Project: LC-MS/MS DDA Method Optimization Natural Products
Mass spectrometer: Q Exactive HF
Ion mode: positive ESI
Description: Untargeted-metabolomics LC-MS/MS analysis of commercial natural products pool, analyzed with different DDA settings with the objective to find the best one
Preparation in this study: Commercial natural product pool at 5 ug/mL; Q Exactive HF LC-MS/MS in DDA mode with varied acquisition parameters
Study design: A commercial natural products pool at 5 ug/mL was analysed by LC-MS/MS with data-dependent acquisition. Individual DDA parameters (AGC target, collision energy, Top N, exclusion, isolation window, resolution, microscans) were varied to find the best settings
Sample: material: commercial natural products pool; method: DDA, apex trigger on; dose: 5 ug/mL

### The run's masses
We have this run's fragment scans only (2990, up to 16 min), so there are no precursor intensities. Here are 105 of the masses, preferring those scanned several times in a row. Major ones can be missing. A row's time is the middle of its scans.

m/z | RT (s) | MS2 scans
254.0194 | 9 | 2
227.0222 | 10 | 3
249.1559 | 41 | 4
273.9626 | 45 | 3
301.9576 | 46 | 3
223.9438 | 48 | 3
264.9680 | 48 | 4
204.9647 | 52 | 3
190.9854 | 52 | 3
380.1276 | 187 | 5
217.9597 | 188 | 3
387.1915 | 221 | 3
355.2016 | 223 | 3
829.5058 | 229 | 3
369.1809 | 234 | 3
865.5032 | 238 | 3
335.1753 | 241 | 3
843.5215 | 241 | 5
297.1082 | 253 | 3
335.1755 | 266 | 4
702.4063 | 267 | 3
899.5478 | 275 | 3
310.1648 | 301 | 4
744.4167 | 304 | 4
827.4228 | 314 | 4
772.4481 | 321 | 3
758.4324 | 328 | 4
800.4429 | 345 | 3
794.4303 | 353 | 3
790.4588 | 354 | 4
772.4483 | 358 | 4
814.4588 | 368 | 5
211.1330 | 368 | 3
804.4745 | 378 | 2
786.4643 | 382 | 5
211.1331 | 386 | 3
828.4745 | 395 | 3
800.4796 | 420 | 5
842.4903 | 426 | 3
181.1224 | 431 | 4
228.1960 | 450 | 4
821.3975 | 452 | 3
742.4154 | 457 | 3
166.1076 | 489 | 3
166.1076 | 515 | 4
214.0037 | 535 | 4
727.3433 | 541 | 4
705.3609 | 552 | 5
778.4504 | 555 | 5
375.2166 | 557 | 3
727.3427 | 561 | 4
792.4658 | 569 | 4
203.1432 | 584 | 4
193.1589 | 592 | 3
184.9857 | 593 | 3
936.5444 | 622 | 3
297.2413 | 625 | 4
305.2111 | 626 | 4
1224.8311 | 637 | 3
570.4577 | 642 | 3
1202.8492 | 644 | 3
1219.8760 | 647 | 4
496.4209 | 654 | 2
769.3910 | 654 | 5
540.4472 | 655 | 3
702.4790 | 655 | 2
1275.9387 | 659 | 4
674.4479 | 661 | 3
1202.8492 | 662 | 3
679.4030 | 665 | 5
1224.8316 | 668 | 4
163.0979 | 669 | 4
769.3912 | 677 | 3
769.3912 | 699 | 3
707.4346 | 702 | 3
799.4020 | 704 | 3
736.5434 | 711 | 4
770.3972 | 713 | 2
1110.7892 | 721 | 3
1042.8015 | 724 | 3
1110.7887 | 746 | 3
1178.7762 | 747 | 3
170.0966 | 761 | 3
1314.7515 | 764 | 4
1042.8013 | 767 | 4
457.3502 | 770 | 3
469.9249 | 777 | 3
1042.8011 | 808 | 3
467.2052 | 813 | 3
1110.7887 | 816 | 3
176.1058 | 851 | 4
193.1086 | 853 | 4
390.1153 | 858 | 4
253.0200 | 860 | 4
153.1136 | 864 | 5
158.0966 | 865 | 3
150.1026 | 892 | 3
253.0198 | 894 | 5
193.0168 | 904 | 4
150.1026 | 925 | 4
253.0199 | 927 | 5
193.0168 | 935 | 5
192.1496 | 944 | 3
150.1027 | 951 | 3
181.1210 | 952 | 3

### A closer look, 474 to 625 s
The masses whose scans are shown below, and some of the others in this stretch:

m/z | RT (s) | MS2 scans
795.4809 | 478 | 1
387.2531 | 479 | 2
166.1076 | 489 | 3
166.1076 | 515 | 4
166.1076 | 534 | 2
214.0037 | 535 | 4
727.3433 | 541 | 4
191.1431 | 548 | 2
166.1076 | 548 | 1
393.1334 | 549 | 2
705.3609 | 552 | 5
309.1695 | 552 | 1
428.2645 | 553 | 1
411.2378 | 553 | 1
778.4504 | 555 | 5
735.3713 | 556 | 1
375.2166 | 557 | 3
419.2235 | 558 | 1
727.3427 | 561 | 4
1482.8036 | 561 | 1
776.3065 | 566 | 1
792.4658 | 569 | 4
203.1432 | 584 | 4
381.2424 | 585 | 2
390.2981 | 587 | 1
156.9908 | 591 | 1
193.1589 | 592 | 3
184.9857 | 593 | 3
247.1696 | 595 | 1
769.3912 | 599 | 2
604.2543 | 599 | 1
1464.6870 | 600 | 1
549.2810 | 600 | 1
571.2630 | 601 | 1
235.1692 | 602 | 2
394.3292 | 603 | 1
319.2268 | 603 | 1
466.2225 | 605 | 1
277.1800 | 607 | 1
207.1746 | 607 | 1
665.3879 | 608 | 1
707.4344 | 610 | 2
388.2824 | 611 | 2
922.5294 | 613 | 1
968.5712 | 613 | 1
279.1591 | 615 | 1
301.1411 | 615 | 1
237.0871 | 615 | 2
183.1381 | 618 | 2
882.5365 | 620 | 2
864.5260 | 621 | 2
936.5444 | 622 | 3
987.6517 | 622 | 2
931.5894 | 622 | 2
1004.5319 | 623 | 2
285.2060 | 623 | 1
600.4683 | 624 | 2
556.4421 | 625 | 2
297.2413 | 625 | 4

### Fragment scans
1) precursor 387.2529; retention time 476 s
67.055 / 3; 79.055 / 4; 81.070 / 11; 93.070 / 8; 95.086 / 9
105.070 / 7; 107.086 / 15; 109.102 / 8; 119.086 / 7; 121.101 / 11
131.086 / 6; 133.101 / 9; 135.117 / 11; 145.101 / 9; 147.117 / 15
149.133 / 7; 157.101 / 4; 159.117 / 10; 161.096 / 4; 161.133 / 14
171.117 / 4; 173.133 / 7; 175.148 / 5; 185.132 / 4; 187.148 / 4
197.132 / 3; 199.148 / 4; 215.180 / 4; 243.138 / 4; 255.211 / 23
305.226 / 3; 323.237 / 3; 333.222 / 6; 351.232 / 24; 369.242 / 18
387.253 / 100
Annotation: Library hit: Bufalin; C24H34O4; [M+H]+; CC12CCC(O)CC1CCC1C2CCC2(C)C(c3ccc(=O)oc3)CCC12O. Class: Lipids and lipid-like molecules / Steroids and steroid derivatives.
Peak formulas, by exact mass:
  67.055 = C5H7+
  79.055 = C6H7+
  81.070 = C6H9+
  93.070 = C7H9+
  95.086 = C7H11+
  105.070 = C8H9+
  107.086 = C8H11+
  109.102 = C8H13+
  119.086 = C9H11+
  121.101 = C9H13+
  131.086 = C10H11+
  133.101 = C10H13+
  135.117 = C10H15+
  145.101 = C11H13+
  147.117 = C11H15+
  149.133 = C11H17+
  157.101 = C12H13+
  159.117 = C12H15+
  161.096 = C11H13O+
  161.133 = C12H17+
  171.117 = C13H15+
  173.133 = C13H17+
  175.148 = C13H19+
  185.132 = C14H17+
  187.148 = C14H19+
  197.132 = C15H17+
  199.148 = C15H19+
  215.180 = C16H23+
  243.138 = C16H19O2+
  255.211 = C19H27+
  305.226 = C23H29+
  323.237 = C23H31O+
  333.222 = C24H29O+
  351.232 = C24H31O2+
  369.242 = C24H33O3+
  387.253 = precursor

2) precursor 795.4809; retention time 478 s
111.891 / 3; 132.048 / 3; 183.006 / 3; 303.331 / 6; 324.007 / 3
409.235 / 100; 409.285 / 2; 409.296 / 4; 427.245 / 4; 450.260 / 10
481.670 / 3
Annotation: Elutes with scan 1, and together they fit one molecule, C24H34O4, as [M+H]+ there and [2M+Na]+ here. The ion is then C48H68NaO8+.
Peak formulas, by exact mass:
  409.235 = C24H34NaO4+
  427.245 = C24H36NaO5+
  450.260 = C23H39NaO7+•

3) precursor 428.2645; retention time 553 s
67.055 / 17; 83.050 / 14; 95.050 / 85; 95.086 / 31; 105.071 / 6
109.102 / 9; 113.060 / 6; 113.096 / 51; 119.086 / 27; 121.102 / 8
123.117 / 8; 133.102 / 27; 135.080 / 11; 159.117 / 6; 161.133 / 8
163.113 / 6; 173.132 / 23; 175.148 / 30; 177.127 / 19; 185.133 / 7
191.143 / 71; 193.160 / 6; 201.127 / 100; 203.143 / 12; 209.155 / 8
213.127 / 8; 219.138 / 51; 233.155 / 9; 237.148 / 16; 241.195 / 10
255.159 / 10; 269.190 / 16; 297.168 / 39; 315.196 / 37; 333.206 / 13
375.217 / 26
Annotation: Neutral formula C22H34O7 ([M+NH4]+); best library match Forskolin, SMILES C=CC1(C)CC(=O)C2(O)C(C)(O1)C(OC(C)=O)C(O)C1C(C)(C)CCC(O)C12C. Belongs to Lipids and lipid-like molecules / Prenol lipids.
Peak formulas, by exact mass:
  67.055 = C5H7+
  83.050 = C5H7O+
  95.050 = C6H7O+
  95.086 = C7H11+
  109.102 = C8H13+
  113.096 = C7H13O+
  119.086 = C9H11+
  121.102 = C9H13+
  123.117 = C9H15+
  133.102 = C10H13+
  135.080 = C9H11O+
  159.117 = C12H15+
  161.133 = C12H17+
  173.132 = C13H17+
  175.148 = C13H19+
  177.127 = C12H17O+
  191.143 = C13H19O+
  193.160 = C13H21O+
  201.127 = C14H17O+
  203.143 = C14H19O+
  209.155 = C13H21O2+
  213.127 = C15H17O+
  219.138 = C14H19O2+
  233.155 = C15H21O2+
  237.148 = C14H21O3+
  255.159 = C14H23O4+
  269.190 = C19H25O+
  315.196 = C20H27O3+
  333.206 = C20H29O4+
  375.217 = C22H31O5+

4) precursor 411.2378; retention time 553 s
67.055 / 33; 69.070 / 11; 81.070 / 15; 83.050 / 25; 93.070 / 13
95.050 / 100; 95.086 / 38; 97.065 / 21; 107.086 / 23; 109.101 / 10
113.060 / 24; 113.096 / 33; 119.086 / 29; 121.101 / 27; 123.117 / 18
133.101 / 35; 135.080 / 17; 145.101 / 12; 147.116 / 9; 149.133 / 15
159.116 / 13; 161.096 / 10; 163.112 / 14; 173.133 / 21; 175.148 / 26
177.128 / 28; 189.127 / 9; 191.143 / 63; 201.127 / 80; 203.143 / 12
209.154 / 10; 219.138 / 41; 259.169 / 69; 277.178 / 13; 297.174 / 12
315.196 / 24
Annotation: Appears at about the same time as scan 3, and together they fit one molecule, C22H34O7, as [M+NH4]+ there and [M+H]+ here. That would make the ion C22H35O7+.
Peak formulas, by exact mass:
  67.055 = C5H7+
  69.070 = C5H9+
  81.070 = C6H9+
  83.050 = C5H7O+
  93.070 = C7H9+
  95.050 = C6H7O+
  95.086 = C7H11+
  97.065 = C6H9O+
  107.086 = C8H11+
  109.101 = C8H13+
  113.060 = C6H9O2+
  113.096 = C7H13O+
  119.086 = C9H11+
  121.101 = C9H13+
  123.117 = C9H15+
  133.101 = C10H13+
  135.080 = C9H11O+
  145.101 = C11H13+
  147.116 = C11H15+
  149.133 = C11H17+
  159.116 = C12H15+
  161.096 = C11H13O+
  163.112 = C11H15O+
  173.133 = C13H17+
  175.148 = C13H19+
  177.128 = C12H17O+
  189.127 = C13H17O+
  191.143 = C13H19O+
  201.127 = C14H17O+
  203.143 = C14H19O+
  209.154 = C13H21O2+
  219.138 = C14H19O2+
  259.169 = C17H23O2+
  315.196 = C20H27O3+
Possible structures for C22H34O7 [M+H]+ (probability):
  Forskolin, C=CC1(C)CC(=O)C2(O)C(C)(O1)C(OC(C)=O)C(O)C1C(C)(C)CCC(O)C12C 15%
  C=CC1(C)CC(=O)C2(O)C(O1)C(OC(=O)CC)C(O)C1C(C)(C)CCC(O)C12C 11%
  Isoforskolin, C=CC1(C)CC(=O)C2(O)C(C)(O1)C(O)C(OC(C)=O)C1C(C)(C)CCC(O)C12C 10%
  C=CC1(C)CC(=O)C2(O)C3(C)C(O)CCC(C)(C)C3C(O)C(O)(C(C)=O)C2(C)O1 8%
  C=CC1(C)CC(=O)C2(O)C(C)(CC(O)C3C(C)(C)CCC(O)(OC(C)=O)C32C)O1 4%
  something else 52%

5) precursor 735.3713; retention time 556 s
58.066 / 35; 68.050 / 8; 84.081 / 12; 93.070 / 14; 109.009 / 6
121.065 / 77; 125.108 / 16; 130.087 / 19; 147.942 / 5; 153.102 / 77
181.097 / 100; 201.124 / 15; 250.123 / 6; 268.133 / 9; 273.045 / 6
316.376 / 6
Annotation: Ion formula C38H51N6O9+; adduct and structure open. (p = 0.97). Likely class: Peptidomimetics.
Peak formulas, by exact mass:
  58.066 = C3H8N+
  68.050 = C4H6N+
  84.081 = C5H10N+
  93.070 = C7H9+
  121.065 = C8H9O+
  125.108 = C7H13N2+
  130.087 = C6H12NO2+
  153.102 = C8H13N2O+
  181.097 = C9H13N2O2+
  201.124 = C9H17N2O3+
  250.123 = C17H16NO+
  268.133 = C17H18NO2+

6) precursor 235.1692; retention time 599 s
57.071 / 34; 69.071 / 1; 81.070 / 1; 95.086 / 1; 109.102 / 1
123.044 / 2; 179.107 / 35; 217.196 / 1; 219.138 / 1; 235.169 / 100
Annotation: Tentatively 3,5-Ditert-butyl-4-hydroxybenzaldehyde, CC(C)(C)c1cc(C=O)cc(C(C)(C)C)c1O (C15H22O2, [M+H]+). (p = 0.59).
Peak formulas, by exact mass:
  57.071 = C4H9+
  123.044 = C7H7O2+
  179.107 = C11H15O2+
  235.169 = precursor
Possible structures for C15H22O2 [M+H]+ (probability):
  3,5-Ditert-butyl-4-hydroxybenzaldehyde, CC(C)(C)c1cc(C=O)cc(C(C)(C)C)c1O 59%
  3,5-Di-tert-butylsalicylaldehyde, CC(C)(C)c1cc(C=O)c(O)c(C(C)(C)C)c1 6%
  something else 35%

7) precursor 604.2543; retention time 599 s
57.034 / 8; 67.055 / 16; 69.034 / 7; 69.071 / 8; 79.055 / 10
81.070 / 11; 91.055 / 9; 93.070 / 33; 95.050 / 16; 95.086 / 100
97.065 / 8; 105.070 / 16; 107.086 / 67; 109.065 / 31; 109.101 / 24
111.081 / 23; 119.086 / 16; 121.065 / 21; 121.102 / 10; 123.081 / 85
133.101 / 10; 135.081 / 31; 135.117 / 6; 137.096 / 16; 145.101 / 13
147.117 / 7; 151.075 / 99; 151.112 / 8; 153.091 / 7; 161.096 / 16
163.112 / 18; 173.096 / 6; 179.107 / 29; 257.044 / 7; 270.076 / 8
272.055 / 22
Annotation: Best ion formula, uncertain: C34H38NO9+. (p = 0.59).
Peak formulas, by exact mass:
  57.034 = C3H5O+
  67.055 = C5H7+
  69.034 = C4H5O+
  69.071 = C5H9+
  79.055 = C6H7+
  81.070 = C6H9+
  91.055 = C7H7+
  93.070 = C7H9+
  95.050 = C6H7O+
  95.086 = C7H11+
  97.065 = C6H9O+
  105.070 = C8H9+
  107.086 = C8H11+
  109.065 = C7H9O+
  109.101 = C8H13+
  111.081 = C7H11O+
  119.086 = C9H11+
  121.065 = C8H9O+
  121.102 = C9H13+
  123.081 = C8H11O+
  133.101 = C10H13+
  135.081 = C9H11O+
  135.117 = C10H15+
  137.096 = C9H13O+
  145.101 = C11H13+
  147.117 = C11H15+
  151.075 = C9H11O2+
  151.112 = C10H15O+
  153.091 = C9H13O2+
  161.096 = C11H13O+
  163.112 = C11H15O+
  173.096 = C12H13O+
  179.107 = C11H15O2+
  257.044 = C14H9O5+
  270.076 = C15H12NO4+
  272.055 = C14H10NO5+
Possible structures for C34H41NO11 [M+H-2H2O]+ (probability):
  Demethyl-desacetyl-rifamycin S, CC1=CC=CC(C)C(O)C(C)C(O)C(C)C(O)C(C)C(O)C=COC2(C)Oc3c(C)c(O)c4c(c3C2=O)C(=O)C=C(NC1=O)C4=O 10%
  something else 90%

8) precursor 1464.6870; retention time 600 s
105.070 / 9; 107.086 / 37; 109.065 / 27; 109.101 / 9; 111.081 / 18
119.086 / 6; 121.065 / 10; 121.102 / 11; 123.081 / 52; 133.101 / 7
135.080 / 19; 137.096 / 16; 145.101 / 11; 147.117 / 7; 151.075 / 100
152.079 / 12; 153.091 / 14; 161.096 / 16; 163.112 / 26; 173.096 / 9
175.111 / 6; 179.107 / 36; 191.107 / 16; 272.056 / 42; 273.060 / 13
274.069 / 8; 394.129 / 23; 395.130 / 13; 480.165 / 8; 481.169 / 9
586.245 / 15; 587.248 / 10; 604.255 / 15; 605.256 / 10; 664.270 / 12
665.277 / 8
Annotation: Fragments with one fitting formula: 163.112 C11H15O+, 161.096 C11H13O+, 153.091 C9H13O2+, 151.075 C9H11O2+, 147.117 C11H15+, 145.101 C11H13+, 137.096 C9H13O+, 135.080 C9H11O+, 133.101 C10H13+, 123.081 C8H11O+, 121.102 C9H13+, 121.065 C8H9O+, 119.086 C9H11+, 111.081 C7H11O+, 109.101 C8H13+, 109.065 C7H9O+, 107.086 C8H11+, 105.070 C8H9+.

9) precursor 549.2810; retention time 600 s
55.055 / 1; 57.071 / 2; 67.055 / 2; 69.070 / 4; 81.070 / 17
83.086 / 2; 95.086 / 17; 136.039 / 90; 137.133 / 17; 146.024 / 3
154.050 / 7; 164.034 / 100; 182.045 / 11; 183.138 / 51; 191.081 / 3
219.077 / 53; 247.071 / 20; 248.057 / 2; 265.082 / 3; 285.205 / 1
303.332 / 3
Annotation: Level 2: Antimycin A | C28H40N2O9 | [M+H]+ | CCCCCCC1C(=O)OC(C)C(NC(=O)c2cccc(NC=O)c2O)C(=O)OC(C)C1OC(=O)CC(C)C. Compound class: Organic acids and derivatives / Carboxylic acids and derivatives.
Peak formulas, by exact mass:
  81.070 = C6H9+
  95.086 = C7H11+
  136.039 = C7H6NO2+
  137.133 = C10H17+
  154.050 = C7H8NO3+
  164.034 = C8H6NO3+
  182.045 = C8H8NO4+
  183.138 = C11H19O2+
  219.077 = C11H11N2O3+
  247.071 = C12H11N2O4+
  265.082 = C12H13N2O5+

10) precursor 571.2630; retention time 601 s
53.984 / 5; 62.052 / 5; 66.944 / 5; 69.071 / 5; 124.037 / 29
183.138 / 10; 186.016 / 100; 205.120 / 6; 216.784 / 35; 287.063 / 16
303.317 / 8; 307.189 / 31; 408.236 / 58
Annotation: Appears at about the same time as scan 9, and the two masses fit one molecule, C28H40N2O9, as [M+H]+ there and [M+Na]+ here. Tentatively Antimycin A, CCCCCCC1C(=O)OC(C)C(NC(=O)c2cccc(NC=O)c2O)C(=O)OC(C)C1OC(=O)CC(C)C (C28H40N2O9, [M+Na]+). (p = 0.63). Likely class: Benzene and substituted derivatives.
Peak formulas, by exact mass:
  124.037 = C4H7NNaO2+
  183.138 = C11H19O2+
  186.016 = C8H5NNaO3+
  205.120 = C11H18NaO2+
  287.063 = C11H13NO8+•
  307.189 = C16H28NaO4+
  408.236 = C20H35NNaO6+
Possible structures for C28H40N2O9 [M+Na]+ (probability):
  Antimycin A, CCCCCCC1C(=O)OC(C)C(NC(=O)c2cccc(NC=O)c2O)C(=O)OC(C)C1OC(=O)CC(C)C 63%
  Antimycin A1a, CCCCCCC1C(=O)OC(C)C(NC(=O)c2cccc(NC=O)c2O)C(=O)OC(C)C1OC(=O)C(C)CC 14%
  CCCCCCC1C(=O)OC(C)C(NC(=O)c2cccc(NC=O)c2O)C(=O)OC(C)C1C(C)(CC)C(=O)O 3%
  something else 20%

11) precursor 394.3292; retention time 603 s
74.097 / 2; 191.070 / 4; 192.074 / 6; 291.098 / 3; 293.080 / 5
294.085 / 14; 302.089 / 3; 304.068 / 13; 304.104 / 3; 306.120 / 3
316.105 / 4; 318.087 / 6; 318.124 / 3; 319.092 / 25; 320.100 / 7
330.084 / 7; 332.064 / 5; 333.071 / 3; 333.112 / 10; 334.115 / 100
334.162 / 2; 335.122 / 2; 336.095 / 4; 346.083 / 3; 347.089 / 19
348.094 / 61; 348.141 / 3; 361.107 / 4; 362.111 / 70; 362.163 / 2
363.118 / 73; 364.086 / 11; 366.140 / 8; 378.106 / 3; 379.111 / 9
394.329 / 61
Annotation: Ion formula C22H45NNaO3+; adduct and structure open. This ion alone may not settle the call. Much of the strong signal is not assigned to this ion.

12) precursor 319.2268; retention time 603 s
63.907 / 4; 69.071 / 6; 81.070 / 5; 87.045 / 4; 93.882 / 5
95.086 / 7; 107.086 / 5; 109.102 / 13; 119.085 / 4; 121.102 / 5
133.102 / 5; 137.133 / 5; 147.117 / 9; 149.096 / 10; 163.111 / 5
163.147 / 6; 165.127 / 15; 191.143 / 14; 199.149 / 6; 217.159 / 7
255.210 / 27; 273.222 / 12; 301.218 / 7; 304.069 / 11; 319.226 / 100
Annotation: Likely formula C20H30O3 ([M+H]+, ion C20H31O3+). (p = 0.90). Likely class: Prenol lipids.
Peak formulas, by exact mass:
  69.071 = C5H9+
  81.070 = C6H9+
  87.045 = C4H7O2+
  95.086 = C7H11+
  107.086 = C8H11+
  109.102 = C8H13+
  119.085 = C9H11+
  121.102 = C9H13+
  133.102 = C10H13+
  137.133 = C10H17+
  147.117 = C11H15+
  149.096 = C10H13O+
  163.111 = C11H15O+
  165.127 = C11H17O+
  191.143 = C13H19O+
  199.149 = C15H19+
  217.159 = C15H21O+
  273.222 = C19H29O+
  319.226 = precursor

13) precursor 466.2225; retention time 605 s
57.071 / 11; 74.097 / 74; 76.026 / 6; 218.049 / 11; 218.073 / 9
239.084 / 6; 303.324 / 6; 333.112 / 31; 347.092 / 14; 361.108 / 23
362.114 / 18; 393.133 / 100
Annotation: Likely formula C27H31NO6 ([M+H]+, ion C27H32NO6+).

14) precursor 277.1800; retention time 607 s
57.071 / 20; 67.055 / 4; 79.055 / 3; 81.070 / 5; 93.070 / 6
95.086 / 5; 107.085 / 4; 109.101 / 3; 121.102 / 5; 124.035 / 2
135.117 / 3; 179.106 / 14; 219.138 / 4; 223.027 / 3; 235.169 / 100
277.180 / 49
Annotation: [M+H]+ of C17H24O3; a weak lead is (2,6-ditert-butyl-4-formylphenyl) acetate, CC(=O)Oc1c(C(C)(C)C)cc(C=O)cc1C(C)(C)C or something close to it. (p = 0.50).
Peak formulas, by exact mass:
  57.071 = C4H9+
  67.055 = C5H7+
  81.070 = C6H9+
  93.070 = C7H9+
  95.086 = C7H11+
  107.085 = C8H11+
  121.102 = C9H13+
  179.106 = C11H15O2+
  235.169 = C15H23O2+
  277.180 = precursor
Possible structures for C17H24O3 [M+H]+ (probability):
  (2,6-ditert-butyl-4-formylphenyl) acetate, CC(=O)Oc1c(C(C)(C)C)cc(C=O)cc1C(C)(C)C 35%
  (2,4-ditert-butyl-6-formylphenyl) acetate, CC(=O)Oc1c(C=O)cc(C(C)(C)C)cc1C(C)(C)C 5%
  (3,6-ditert-butyl-2-formylphenyl) acetate, CC(=O)Oc1c(C(C)(C)C)ccc(C(C)(C)C)c1C=O 3%
  CC(=O)OC=C1C=C(C(C)(C)C)C(=O)C(C(C)(C)C)=C1 3%
  something else 54%

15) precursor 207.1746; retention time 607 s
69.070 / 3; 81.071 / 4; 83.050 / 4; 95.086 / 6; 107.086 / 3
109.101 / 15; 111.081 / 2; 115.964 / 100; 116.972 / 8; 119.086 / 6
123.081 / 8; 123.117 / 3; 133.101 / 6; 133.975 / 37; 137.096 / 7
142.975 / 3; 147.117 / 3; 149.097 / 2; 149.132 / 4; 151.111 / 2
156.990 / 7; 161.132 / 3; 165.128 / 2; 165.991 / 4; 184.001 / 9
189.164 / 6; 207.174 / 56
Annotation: Likely formula C14H22O ([M+H]+, ion C14H23O+). Much of the strong signal is not assigned to this ion.

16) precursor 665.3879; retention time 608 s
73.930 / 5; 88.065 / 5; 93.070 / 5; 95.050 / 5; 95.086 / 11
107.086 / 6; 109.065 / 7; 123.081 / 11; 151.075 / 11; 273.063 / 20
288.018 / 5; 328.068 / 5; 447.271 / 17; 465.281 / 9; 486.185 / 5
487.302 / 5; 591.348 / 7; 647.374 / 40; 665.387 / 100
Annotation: Ion formula C34H58NaO11+; adduct and structure open.

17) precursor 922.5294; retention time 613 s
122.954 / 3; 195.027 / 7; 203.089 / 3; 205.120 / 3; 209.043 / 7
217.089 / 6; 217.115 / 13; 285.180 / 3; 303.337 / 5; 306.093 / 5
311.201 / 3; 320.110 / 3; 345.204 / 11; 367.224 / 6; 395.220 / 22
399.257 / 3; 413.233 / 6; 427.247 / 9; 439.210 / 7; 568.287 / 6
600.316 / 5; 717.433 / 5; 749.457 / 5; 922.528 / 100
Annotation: Likely formula C50H77NO13 ([M+Na]+, ion C50H77NNaO13+). (p = 0.94).
Peak formulas, by exact mass:
  195.027 = C7H8NaO5+
  203.089 = C7H16NaO5+
  205.120 = C11H18NaO2+
  209.043 = C8H10NaO5+
  217.089 = C16H11N+•
  311.201 = C21H27O2+
  320.110 = C13H20O9+•
  345.204 = C19H30NaO4+
  367.224 = C22H32NaO3+
  395.220 = C23H32NaO4+
  413.233 = C25H33O5+
  427.247 = C24H36NaO5+
  439.210 = C24H32NaO6+
  568.287 = C30H43NNaO8+
  717.433 = C42H62NaO8+
  922.528 = precursor
Possible structures for C50H77NO13 [M+Na]+ (probability):
  COC1CC2CCC(C)C(O)(O2)C(=O)C(=O)N2CCCCC2C(=O)OC(C(C)CC2CCC(O)C(OC)C2)CC(=O)C(C)C=C(C)C(O)C(O)C(=O)C(C)CC(C)C=CC=CC=C1C 18%
  COC1CC(CC(C)C2CC(=O)C(C)C=C(C)C(O)C(OC)C(=O)C(C)CC(C)C=CC=CC=C(C)C(O)CC3CCC(C)C(O)(O3)C(=O)C(=O)N3CCCCC3C(=O)O2)CCC1O 12%
  COC1CC2CCC(C)C(O)(O2)C(=O)C(=O)N2CCCCC2C(=O)OC(C(C)CC2CCC(O)C(O)C2)CC(=O)C(C)=CC(C)C(O)C(OC)C(=O)C(C)CC(C)C=CC=CC=C1C 6%
  COC1CC2CCC(C)C(O)(O2)C(=O)C(=O)N2CCCCC2C(=O)OC(C(C)CC2CCC(O)C(OC)C2)CC(=O)C=CC(C)C(O)C(OC)C(=O)C(C)CC(C)C=CC=CC=C1C 4%
  COC1CC2CCC(C)C(O)(O2)C(=O)C(=O)N2CCCCC2C(=O)OC(C(C)CC2CCC(O)C(OC)C2)CC(=O)C(C)=CC(C)C(O)C(OC)C(=O)CCC(C)C=CC=CC=C1C 4%
  something else 56%

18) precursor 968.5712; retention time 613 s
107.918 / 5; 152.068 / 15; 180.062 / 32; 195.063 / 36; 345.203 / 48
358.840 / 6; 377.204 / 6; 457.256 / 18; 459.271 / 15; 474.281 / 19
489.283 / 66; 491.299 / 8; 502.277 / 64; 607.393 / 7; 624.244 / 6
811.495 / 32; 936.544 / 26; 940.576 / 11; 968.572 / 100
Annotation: Neutral losses: CO to 940.576, CH4O to 936.544.

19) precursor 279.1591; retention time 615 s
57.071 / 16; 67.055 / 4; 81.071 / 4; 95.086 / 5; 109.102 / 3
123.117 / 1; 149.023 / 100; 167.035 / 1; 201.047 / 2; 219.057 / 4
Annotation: [M+H]+ of C16H22O4; probably Dibutyl phthalate, CCCCOC(=O)c1ccccc1C(=O)OCCCC or a near isomer. (p = 0.81). Likely class: Benzene and substituted derivatives.
Peak formulas, by exact mass:
  57.071 = C4H9+
  81.071 = C6H9+
  95.086 = C7H11+
  149.023 = C8H5O3+

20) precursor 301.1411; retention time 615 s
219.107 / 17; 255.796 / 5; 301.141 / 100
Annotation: Appears at about the same time as scan 19, and together they fit one molecule, C16H22O4, as [M+H]+ there and [M+Na]+ here. That would make the ion C16H22NaO4+.

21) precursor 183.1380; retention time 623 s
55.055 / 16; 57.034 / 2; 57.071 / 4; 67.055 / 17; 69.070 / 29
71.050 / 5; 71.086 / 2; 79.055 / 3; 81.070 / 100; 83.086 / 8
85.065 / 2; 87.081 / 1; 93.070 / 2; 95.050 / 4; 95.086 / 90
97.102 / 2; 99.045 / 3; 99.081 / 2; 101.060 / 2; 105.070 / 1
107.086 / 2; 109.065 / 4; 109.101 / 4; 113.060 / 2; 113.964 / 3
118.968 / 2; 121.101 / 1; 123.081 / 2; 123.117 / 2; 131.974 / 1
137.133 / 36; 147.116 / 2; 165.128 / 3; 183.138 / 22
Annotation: Likely formula C11H18O2 ([M+H]+, ion C11H19O2+). (p = 0.85).
Peak formulas, by exact mass:
  55.055 = C4H7+
  57.071 = C4H9+
  67.055 = C5H7+
  69.070 = C5H9+
  71.050 = C4H7O+
  81.070 = C6H9+
  83.086 = C6H11+
  95.086 = C7H11+
  137.133 = C10H17+
  183.138 = precursor

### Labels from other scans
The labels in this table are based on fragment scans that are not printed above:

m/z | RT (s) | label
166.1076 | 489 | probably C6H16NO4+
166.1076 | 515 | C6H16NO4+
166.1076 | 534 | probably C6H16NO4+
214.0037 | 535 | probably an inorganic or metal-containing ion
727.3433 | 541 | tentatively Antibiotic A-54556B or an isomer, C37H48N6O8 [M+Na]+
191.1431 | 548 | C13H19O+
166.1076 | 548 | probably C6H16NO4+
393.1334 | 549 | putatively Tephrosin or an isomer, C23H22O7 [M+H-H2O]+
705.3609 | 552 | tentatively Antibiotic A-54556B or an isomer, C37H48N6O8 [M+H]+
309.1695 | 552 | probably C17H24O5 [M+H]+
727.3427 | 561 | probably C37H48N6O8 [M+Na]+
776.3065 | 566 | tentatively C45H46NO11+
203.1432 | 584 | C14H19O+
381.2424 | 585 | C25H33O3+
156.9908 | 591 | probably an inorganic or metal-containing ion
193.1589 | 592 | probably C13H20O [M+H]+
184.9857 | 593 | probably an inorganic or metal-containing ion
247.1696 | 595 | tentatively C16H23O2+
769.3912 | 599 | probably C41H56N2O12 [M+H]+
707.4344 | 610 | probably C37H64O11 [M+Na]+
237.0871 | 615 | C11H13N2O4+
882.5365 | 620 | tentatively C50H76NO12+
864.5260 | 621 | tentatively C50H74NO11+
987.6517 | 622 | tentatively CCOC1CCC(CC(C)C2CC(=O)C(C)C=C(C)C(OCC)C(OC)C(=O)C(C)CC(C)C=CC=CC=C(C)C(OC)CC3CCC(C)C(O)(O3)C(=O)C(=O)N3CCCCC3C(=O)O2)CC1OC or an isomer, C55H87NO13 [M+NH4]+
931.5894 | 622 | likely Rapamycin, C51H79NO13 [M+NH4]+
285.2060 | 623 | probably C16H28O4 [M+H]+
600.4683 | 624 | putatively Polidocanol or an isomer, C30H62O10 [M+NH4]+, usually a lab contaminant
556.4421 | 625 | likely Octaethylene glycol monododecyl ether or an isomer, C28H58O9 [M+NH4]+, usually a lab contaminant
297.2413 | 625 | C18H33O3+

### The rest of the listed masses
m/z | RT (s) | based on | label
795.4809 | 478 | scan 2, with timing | probably [2M+Na]+ of the molecule that gives 387.2531 (putatively Bufalin)
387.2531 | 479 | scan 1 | putatively Bufalin, C24H34O4 [M+H]+
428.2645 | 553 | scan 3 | putatively Forskolin, C22H34O7 [M+NH4]+
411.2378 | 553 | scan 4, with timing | probably [M+H]+ of the molecule that gives 428.2645 (putatively Forskolin)
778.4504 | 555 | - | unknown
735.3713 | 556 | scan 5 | C38H51N6O9+
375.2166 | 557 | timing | probably [M+H-2H2O]+ of the molecule that gives 428.2645 (putatively Forskolin)
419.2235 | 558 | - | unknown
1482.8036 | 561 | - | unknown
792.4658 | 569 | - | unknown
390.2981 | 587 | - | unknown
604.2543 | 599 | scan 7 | tentatively C34H38NO9+
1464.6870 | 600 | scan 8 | unknown
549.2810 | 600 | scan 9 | putatively Antimycin A, C28H40N2O9 [M+H]+
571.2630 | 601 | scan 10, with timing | probably [M+Na]+ of the molecule that gives 549.2810 (putatively Antimycin A)
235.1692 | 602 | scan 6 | tentatively 3,5-Ditert-butyl-4-hydroxybenzaldehyde, C15H22O2 [M+H]+, usually a lab contaminant
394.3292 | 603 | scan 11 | probably C22H45NNaO3+ (the spectrum may be mixed)
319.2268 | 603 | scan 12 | probably C20H30O3 [M+H]+
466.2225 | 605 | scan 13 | probably C27H31NO6 [M+H]+
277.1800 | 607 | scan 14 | tentatively (2,6-ditert-butyl-4-formylphenyl) acetate or an isomer, C17H24O3 [M+H]+, usually a lab contaminant
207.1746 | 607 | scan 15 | probably C14H22O [M+H]+ (the spectrum may be mixed)
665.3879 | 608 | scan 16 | probably C34H58NaO11+
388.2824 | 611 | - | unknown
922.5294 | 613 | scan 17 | probably C50H77NO13 [M+Na]+
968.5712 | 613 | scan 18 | unknown
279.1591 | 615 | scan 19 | likely Dibutyl phthalate or an isomer, C16H22O4 [M+H]+, usually a lab contaminant
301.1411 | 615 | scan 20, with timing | probably [M+Na]+ of the molecule that gives 279.1591 (likely Dibutyl phthalate or an isomer), usually a lab contaminant
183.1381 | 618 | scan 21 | probably C11H18O2 [M+H]+
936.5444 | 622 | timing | probably [M+Na]+ of the molecule that gives 931.5894 (likely Rapamycin)
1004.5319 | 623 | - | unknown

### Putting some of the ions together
- At 479 s, 2 masses probably come from one molecule, putatively Bufalin (C24H34O4): 387.2531 [M+H]+ and 795.4809 [2M+Na]+.
- At 553 s, 3 masses probably come from one molecule, putatively Forskolin (C22H34O7): 428.2645 [M+NH4]+, 411.2378 [M+H]+ and 375.2166 [M+H-2H2O]+.
- At 600 s, 2 masses probably come from one molecule, putatively Antimycin A (C28H40N2O9): 549.2810 [M+H]+ and 571.2630 [M+Na]+.
- At 615 s, 2 masses probably come from one molecule, likely Dibutyl phthalate or an isomer (C16H22O4), usually a lab contaminant: 279.1591 [M+H]+ and 301.1411 [M+Na]+.
- At 622 s, 2 masses probably come from one molecule, likely Rapamycin (C51H79NO13): 931.5894 [M+NH4]+ and 936.5444 [M+Na]+.